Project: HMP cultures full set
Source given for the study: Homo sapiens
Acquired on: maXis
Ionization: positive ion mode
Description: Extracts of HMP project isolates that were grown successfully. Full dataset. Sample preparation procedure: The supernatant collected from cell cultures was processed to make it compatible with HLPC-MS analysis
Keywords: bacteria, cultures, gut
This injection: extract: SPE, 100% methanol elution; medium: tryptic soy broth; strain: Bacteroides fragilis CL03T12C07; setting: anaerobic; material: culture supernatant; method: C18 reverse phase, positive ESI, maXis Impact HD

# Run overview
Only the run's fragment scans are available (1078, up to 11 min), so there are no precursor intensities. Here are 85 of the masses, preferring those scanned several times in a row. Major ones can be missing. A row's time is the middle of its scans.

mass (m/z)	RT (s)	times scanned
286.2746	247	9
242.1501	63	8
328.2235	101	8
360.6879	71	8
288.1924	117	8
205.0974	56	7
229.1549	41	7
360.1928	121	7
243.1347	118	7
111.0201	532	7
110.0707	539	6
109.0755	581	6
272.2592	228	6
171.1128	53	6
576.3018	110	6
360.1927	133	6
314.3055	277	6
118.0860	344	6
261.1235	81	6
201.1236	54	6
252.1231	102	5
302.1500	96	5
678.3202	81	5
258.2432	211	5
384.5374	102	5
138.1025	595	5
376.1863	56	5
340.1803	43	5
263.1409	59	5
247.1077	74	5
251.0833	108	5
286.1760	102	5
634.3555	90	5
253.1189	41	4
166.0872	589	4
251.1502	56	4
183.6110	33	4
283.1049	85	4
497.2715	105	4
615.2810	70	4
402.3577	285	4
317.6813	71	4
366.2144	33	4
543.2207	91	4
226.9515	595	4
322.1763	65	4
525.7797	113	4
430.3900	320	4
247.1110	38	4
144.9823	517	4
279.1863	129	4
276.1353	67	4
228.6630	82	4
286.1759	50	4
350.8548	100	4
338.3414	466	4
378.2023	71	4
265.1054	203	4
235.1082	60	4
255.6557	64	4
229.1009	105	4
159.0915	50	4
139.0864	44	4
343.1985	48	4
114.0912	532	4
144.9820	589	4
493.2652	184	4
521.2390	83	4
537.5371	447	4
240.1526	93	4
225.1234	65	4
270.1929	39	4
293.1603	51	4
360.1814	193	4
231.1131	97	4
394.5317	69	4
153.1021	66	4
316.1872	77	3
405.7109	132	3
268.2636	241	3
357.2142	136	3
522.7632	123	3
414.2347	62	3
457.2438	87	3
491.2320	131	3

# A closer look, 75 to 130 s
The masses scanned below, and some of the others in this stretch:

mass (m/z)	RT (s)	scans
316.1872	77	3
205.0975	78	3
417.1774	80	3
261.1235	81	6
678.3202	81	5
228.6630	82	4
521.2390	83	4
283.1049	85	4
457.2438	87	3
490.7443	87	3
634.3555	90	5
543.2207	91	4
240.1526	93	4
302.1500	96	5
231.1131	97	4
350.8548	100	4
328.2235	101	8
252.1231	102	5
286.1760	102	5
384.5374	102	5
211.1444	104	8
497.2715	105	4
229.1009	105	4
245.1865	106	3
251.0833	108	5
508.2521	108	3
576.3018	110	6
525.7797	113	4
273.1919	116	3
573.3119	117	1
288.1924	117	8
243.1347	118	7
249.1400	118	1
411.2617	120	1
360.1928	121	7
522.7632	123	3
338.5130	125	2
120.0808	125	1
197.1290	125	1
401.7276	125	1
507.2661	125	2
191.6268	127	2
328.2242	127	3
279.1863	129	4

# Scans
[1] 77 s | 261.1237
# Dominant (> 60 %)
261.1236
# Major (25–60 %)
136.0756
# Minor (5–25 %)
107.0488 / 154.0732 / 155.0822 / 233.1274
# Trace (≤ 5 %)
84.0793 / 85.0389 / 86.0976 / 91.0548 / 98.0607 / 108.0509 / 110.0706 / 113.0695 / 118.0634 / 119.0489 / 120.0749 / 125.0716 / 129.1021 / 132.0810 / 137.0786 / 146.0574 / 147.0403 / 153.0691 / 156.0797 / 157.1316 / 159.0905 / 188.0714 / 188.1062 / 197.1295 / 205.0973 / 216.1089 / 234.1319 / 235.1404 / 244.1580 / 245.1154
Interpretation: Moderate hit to cyclo(tyrosyl-prolyl), O=C1C(Cc2ccc(O)cc2)N=C(O)C2CCCN12; C14H16N2O3 as [M+H]+. The formula is firmer than the structure. Class: Carboxylic acids and derivatives.
Peak assignments:
91.0548 C7H7+
98.0607 C5H8NO+
107.0488 C7H7O+
113.0695 C5H9N2O+
119.0489 C8H7O+
125.0716 C6H9N2O+
136.0756 C8H10NO+
153.0691 C12H9+
154.0732 C7H10N2O2+•
155.0822 C7H11N2O2+
188.1062 C12H14NO+ loss of C2H3NO2
233.1274 C13H17N2O2+ loss of CO
261.1236 C14H17N2O3+ (precursor)

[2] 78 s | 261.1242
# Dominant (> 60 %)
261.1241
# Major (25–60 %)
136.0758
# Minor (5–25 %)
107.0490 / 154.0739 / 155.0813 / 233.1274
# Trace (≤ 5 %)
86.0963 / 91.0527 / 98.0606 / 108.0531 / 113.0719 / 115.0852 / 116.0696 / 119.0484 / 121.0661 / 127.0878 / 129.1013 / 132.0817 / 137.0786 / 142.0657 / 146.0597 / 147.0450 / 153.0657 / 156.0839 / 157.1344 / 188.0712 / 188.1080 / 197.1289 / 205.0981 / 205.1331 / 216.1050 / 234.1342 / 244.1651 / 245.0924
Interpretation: Formula C14H16N2O3, ion [M+H]+. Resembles cyclo(tyrosyl-prolyl) (O=C1C(Cc2ccc(O)cc2)N=C(O)C2CCCN12) but not peak for peak; possibly an isomer. Belongs to Carboxylic acids and derivatives.
Peak assignments:
98.0606 C5H8NO+
107.0490 C7H7O+
113.0719 C5H9N2O+
119.0484 C8H7O+
136.0758 C8H10NO+
147.0450 C9H7O2+
153.0657 C7H9N2O2+
154.0739 C7H10N2O2+•
155.0813 C7H11N2O2+
188.1080 C12H14NO+ loss of C2H3NO2
233.1274 C13H17N2O2+ loss of CO
261.1241 C14H17N2O3+ (precursor)

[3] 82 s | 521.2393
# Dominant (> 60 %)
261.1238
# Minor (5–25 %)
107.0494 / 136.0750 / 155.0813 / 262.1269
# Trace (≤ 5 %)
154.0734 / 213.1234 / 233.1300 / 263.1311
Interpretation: Comes out with scan 1, and together they fit one molecule, C14H16N2O3, as [M+H]+ there and [2M+H]+ here. So this ion is probably C28H33N4O6+.
Peak assignments:
107.0494 C7H7O+
136.0750 C8H10NO+
155.0813 C7H11N2O2+
261.1238 C14H17N2O3+

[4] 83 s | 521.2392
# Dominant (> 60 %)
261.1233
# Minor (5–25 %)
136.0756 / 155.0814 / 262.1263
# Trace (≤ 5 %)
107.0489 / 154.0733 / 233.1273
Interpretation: Elutes with scan 1, and the two masses fit one molecule, C14H16N2O3, as [M+H]+ there and [2M+H]+ here. So this ion is probably C28H33N4O6+.
Peak assignments:
107.0489 C7H7O+
136.0756 C8H10NO+
155.0814 C7H11N2O2+
261.1233 C14H17N2O3+

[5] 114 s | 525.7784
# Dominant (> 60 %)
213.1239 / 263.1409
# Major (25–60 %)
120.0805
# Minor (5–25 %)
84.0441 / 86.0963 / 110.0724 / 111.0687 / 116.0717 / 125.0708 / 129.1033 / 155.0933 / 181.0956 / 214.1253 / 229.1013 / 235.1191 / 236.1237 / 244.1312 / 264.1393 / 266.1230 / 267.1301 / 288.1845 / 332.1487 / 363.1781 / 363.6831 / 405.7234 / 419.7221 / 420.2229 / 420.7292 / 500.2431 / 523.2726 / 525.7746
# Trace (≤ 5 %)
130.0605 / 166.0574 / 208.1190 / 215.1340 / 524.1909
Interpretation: By mass alone: 129.1033 C6H13N2O+, 120.0805 C8H10N+, 116.0717 C5H10NO2+, 86.0963 C5H12N+, 84.0441 C4H6NO+. Possible markers: 120.0805 (phenylalanine immonium).

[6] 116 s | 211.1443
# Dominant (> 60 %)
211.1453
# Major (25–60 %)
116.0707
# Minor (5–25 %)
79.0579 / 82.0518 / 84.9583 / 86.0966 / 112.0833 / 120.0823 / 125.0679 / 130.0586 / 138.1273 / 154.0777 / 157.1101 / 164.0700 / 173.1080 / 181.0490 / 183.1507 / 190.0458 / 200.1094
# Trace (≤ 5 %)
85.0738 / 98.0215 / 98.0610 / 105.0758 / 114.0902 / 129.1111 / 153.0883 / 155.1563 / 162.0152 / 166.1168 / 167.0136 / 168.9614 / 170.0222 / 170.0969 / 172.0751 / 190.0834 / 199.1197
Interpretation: [M+H]+ of C11H18N2O2; a weak lead is Cyclo(proline-leucine), CC(C)CC1NC(=O)C2CCCN2C1=O or something close to it.

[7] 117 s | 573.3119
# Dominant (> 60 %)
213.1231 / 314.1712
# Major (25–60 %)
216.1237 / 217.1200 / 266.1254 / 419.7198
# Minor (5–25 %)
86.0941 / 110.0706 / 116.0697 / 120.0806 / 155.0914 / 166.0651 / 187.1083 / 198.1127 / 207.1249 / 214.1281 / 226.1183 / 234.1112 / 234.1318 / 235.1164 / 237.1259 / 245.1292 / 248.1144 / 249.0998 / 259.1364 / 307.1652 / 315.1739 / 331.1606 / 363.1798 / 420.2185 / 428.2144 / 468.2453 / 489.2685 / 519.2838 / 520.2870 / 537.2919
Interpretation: Likely formula C26H44N4O10 ([M+H]+, ion C26H45N4O10+). A better scan would help confirm this. (p = 0.86).
Peak assignments:
110.0706 C5H8N3+
116.0697 C5H10NO2+
120.0806 C8H10N+
155.0914 C6H11N4O+
166.0651 C12H8N+
187.1083 C8H15N2O3+
198.1127 C10H16NO3+
213.1231 C10H17N2O3+
216.1237 C10H18NO4+
217.1200 C12H15N3O+•
226.1183 C10H16N3O3+
234.1112 C13H16NO3+
235.1164 C10H19O6+
245.1292 C14H17N2O2+
266.1254 C13H18N2O4+•
307.1652 C16H23N2O4+
314.1712 C14H24N3O5+
363.1798 C20H27O6+
420.2185 C17H32N4O8+•
519.2838 C26H39N4O7+ loss of 3 H2O
520.2870 C23H42N3O10+ loss of C3H3N
537.2919 C26H41N4O8+ loss of 2 H2O

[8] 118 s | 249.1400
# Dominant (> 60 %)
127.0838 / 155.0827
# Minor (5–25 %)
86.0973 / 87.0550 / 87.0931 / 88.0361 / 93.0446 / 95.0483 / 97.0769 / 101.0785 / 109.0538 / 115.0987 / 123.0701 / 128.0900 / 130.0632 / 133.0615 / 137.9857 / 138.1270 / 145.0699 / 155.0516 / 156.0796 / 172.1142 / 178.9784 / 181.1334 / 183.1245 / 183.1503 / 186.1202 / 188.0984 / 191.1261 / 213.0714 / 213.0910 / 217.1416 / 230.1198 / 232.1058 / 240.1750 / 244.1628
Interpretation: By mass alone: 138.1270 C9H16N+, 97.0769 C5H9N2+, 86.0973 C5H12N+. Possible markers: 86.0973 (leucine or isoleucine immonium).

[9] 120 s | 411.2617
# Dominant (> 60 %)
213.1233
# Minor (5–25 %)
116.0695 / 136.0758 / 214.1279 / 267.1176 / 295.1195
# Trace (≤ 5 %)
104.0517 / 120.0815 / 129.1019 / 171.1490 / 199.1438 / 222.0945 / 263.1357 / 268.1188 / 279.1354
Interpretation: [M+H]+ of C20H34N4O5; probably CC(C)C(N)C(=O)NC(C(=O)N1CCCC1C(=O)N1CCCC1C(=O)O)C(C)C or a near isomer. (p = 0.75). Likely class: Polypeptides.
Peak assignments:
116.0695 C5H10NO2+
120.0815 C8H10N+
136.0758 C8H10NO+
171.1490 C9H19N2O+
199.1438 C10H19N2O2+
213.1233 C10H17N2O3+

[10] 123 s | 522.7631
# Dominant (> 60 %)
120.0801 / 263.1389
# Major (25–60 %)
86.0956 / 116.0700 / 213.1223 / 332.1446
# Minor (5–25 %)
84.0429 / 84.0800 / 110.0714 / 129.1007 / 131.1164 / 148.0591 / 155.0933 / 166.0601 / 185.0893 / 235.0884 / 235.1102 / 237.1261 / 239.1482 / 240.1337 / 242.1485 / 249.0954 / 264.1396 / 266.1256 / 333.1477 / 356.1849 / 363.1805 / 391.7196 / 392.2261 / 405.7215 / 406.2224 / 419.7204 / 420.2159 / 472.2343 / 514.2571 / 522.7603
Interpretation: By mass alone: 120.0801 C8H10N+, 116.0700 C5H10NO2+, 86.0956 C5H12N+, 84.0800 C5H10N+. Possible markers: 120.0801 (phenylalanine immonium), 86.0956 (leucine or isoleucine immonium), 84.0800 (lysine or pipecolate immonium).

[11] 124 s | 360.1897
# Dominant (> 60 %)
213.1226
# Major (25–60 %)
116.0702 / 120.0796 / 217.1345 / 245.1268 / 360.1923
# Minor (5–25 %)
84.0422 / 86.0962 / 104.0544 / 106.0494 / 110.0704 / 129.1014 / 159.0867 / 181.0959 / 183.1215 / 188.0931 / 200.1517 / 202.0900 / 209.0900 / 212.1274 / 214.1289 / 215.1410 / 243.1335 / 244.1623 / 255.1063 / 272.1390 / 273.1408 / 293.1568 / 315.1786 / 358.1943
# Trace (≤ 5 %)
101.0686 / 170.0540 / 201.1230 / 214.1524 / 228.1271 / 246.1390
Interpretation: Likely formula C19H25N3O4 ([M+H]+, ion C19H26N3O4+). A better scan would help confirm this. (p = 0.70).
Peak assignments:
86.0962 C5H12N+
106.0494 C3H8NO3+
110.0704 C5H8N3+
116.0702 C5H10NO2+
120.0796 C8H10N+
129.1014 C6H13N2O+
181.0959 C9H13N2O2+
188.0931 C11H12N2O+•
201.1230 C9H17N2O3+
212.1274 C11H18NO3+
213.1226 C10H17N2O3+
217.1345 C13H17N2O+
243.1335 C11H19N2O4+
245.1268 C14H17N2O2+
272.1390 C15H18N3O2+ loss of C4H8O2
360.1923 C19H26N3O4+ (precursor)
Structure candidates for C19H25N3O4 [M+H]+, most likely first:
Phe-Pro-Pro, NC(Cc1ccccc1)C(=O)N1CCCC1C(=O)N1CCCC1C(=O)O (24%)
Pro-Phe-Pro, O=C(NC(Cc1ccccc1)C(=O)N1CCCC1C(=O)O)C1CCCN1 (4%)
other (72%)

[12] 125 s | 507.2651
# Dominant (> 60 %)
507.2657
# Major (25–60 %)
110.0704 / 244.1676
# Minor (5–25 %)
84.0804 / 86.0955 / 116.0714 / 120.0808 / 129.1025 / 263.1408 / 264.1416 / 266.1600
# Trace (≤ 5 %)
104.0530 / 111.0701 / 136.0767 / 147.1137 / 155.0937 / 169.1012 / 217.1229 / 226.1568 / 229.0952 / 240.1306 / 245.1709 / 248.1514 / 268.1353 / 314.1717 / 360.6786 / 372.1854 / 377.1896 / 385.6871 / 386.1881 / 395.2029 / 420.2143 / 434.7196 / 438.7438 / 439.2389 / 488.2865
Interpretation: By mass alone: 169.1012 C13H13+, 136.0767 C8H10NO+, 120.0808 C8H10N+, 116.0714 C5H10NO2+, 86.0955 C5H12N+, 84.0804 C5H10N+. Possible markers: 120.0808 (phenylalanine immonium), 84.0804 (lysine or pipecolate immonium).

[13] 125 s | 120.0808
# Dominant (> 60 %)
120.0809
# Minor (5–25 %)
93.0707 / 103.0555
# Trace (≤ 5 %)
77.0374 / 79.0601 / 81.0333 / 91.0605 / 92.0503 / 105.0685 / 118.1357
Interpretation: Ion formula C8H10N+; adduct and structure open. A better scan would help confirm this.

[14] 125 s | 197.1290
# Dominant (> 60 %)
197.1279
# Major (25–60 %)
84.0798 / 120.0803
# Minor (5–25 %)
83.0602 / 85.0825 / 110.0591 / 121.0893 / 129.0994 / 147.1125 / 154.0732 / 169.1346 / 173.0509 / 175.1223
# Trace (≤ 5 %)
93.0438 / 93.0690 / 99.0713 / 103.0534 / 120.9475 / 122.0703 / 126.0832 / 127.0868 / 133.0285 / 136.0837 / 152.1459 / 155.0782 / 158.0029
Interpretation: Best ion formula, uncertain: C10H17N2O2+. (p = 0.75).
Peak assignments:
83.0602 C4H7N2+
84.0798 C5H10N+
93.0438 C5H5N2+
93.0690 C7H9+
103.0534 C8H7+
110.0591 C6H8NO+ loss of C4H9NO
120.0803 C8H10N+ loss of C2H7NO2
121.0893 C8H11N+•
127.0868 C6H11N2O+ loss of C4H6O
147.1125 C6H15N2O2+ loss of C4H2
154.0732 C7H10N2O2+•
169.1346 C9H17N2O+ loss of CO
197.1279 C10H17N2O2+ (precursor)

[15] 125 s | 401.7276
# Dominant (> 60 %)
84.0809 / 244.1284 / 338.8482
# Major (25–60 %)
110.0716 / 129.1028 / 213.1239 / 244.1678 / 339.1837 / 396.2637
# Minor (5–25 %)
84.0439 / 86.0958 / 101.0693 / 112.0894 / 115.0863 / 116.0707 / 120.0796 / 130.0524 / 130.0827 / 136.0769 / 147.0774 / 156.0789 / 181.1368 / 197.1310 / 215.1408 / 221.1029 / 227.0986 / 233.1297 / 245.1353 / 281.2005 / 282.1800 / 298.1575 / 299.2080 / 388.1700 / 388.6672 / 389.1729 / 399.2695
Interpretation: By mass alone: 129.1028 C6H13N2O+, 116.0707 C5H10NO2+, 115.0863 C5H11N2O+, 86.0958 C5H12N+, 84.0809 C5H10N+, 84.0439 C4H6NO+. Possible markers: 86.0958 (leucine or isoleucine immonium), 84.0809 (lysine or pipecolate immonium).

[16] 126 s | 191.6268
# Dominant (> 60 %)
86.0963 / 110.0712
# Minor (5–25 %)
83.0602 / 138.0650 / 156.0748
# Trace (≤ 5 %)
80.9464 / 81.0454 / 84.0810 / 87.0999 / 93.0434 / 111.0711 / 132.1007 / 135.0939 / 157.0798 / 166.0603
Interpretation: No confident match or formula.

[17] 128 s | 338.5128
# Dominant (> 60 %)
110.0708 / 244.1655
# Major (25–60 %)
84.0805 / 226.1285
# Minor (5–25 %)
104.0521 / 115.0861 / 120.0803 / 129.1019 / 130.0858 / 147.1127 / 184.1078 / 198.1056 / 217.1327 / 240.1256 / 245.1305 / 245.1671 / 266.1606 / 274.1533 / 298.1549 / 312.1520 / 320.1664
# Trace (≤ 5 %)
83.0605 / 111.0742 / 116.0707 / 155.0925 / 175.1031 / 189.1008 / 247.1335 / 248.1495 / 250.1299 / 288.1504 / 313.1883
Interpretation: By mass alone: 120.0803 C8H10N+, 115.0861 C5H11N2O+, 84.0805 C5H10N+. Possible markers: 84.0805 (lysine or pipecolate immonium).

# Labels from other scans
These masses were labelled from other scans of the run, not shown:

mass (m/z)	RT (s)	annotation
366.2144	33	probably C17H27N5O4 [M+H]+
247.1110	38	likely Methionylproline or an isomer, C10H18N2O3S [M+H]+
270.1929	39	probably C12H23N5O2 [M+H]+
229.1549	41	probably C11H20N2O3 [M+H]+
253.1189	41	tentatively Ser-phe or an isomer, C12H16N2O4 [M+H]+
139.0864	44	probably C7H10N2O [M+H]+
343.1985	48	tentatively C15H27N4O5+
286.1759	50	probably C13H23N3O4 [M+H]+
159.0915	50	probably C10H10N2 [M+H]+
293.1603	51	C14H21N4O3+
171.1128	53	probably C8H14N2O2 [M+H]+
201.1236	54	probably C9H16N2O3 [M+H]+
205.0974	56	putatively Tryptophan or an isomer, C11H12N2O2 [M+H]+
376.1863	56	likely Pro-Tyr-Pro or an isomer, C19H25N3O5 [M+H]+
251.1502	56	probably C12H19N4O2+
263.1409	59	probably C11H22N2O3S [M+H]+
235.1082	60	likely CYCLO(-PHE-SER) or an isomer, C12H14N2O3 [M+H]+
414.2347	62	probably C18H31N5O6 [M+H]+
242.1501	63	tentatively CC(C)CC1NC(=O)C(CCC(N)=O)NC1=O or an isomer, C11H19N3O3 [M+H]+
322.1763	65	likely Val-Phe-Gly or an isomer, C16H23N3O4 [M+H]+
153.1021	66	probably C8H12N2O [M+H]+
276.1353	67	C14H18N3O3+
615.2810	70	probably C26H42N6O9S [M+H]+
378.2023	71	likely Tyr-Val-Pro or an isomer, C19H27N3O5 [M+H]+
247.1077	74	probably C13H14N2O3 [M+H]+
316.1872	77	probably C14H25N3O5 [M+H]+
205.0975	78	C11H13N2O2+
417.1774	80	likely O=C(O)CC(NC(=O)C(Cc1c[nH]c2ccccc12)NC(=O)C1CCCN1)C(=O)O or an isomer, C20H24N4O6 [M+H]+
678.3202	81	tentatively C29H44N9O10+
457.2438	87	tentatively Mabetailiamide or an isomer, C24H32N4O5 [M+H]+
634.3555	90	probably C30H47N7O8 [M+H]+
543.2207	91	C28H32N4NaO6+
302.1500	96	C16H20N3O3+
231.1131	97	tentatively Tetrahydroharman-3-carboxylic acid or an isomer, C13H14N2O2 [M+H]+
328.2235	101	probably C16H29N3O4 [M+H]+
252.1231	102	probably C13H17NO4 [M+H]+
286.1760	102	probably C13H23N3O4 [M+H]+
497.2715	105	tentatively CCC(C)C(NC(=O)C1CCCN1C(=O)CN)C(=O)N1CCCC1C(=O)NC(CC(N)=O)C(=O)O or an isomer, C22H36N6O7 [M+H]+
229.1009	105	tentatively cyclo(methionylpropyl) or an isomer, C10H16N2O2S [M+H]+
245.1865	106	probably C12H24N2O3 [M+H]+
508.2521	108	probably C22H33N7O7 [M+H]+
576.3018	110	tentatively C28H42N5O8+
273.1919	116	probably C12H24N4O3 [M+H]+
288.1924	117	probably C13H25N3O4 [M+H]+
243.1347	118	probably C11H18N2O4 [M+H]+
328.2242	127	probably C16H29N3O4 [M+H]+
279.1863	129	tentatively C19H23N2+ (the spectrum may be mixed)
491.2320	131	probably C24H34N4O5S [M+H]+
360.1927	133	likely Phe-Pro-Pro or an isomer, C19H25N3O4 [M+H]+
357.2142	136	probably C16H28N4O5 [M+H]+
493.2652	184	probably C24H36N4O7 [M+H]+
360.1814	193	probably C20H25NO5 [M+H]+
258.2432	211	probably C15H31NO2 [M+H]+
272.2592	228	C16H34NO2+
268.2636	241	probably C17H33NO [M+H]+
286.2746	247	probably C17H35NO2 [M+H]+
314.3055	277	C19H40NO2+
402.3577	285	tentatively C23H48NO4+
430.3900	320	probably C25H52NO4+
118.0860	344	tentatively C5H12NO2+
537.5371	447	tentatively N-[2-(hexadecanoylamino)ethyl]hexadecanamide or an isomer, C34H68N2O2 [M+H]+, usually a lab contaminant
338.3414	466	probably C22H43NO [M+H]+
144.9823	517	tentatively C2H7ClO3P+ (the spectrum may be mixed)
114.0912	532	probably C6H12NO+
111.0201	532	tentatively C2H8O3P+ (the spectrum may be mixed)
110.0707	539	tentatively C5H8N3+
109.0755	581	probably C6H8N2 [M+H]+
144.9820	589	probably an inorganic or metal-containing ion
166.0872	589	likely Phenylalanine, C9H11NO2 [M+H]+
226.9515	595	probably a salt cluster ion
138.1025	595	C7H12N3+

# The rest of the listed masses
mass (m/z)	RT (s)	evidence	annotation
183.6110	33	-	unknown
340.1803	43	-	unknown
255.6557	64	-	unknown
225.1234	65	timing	probably [M+H-NH3]+ of the molecule that gives 242.1501 (tentatively CC(C)CC1NC(=O)C(CCC(N)=O)NC1=O or an isomer)
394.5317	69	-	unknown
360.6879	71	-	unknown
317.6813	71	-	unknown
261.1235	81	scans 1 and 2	tentatively cyclo(tyrosyl-prolyl) or an isomer, C14H16N2O3 [M+H]+
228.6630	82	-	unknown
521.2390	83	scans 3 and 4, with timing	probably [2M+H]+ of the molecule that gives 261.1235 (tentatively cyclo(tyrosyl-prolyl) or an isomer)
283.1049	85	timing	probably [M+Na]+ of the molecule that gives 261.1235 (tentatively cyclo(tyrosyl-prolyl) or an isomer)
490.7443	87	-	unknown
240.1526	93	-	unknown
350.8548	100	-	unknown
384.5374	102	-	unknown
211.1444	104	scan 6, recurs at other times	tentatively Cyclo(proline-leucine) or an isomer, C11H18N2O2 [M+H]+ (perhaps background, or a peak's tail)
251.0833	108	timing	probably [M+Na]+ of the molecule that gives 229.1009 (tentatively cyclo(methionylpropyl) or an isomer)
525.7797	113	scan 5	unknown
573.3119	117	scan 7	probably C26H44N4O10 [M+H]+
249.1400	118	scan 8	unknown
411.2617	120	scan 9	likely CC(C)C(N)C(=O)NC(C(=O)N1CCCC1C(=O)N1CCCC1C(=O)O)C(C)C or an isomer, C20H34N4O5 [M+H]+
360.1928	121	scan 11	probably C19H25N3O4 [M+H]+
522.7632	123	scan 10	unknown
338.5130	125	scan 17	unknown
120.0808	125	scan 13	probably C8H10N+
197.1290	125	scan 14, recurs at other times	tentatively C10H17N2O2+ (perhaps background, or a peak's tail)
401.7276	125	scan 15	unknown
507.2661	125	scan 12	unknown
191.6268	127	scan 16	unknown
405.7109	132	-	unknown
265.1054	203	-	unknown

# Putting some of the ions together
- At 63 s, 2 masses probably come from one molecule, tentatively CC(C)CC1NC(=O)C(CCC(N)=O)NC1=O or an isomer (C11H19N3O3): 242.1501 [M+H]+ and 225.1234 [M+H-NH3]+.
- At 81 s, 3 masses probably come from one molecule, tentatively cyclo(tyrosyl-prolyl) or an isomer (C14H16N2O3): 261.1235 [M+H]+, 283.1049 [M+Na]+ and 521.2390 [2M+H]+.
- At 105 s, 2 masses probably come from one molecule, tentatively cyclo(methionylpropyl) or an isomer (C10H16N2O2S): 229.1009 [M+H]+ and 251.0833 [M+Na]+.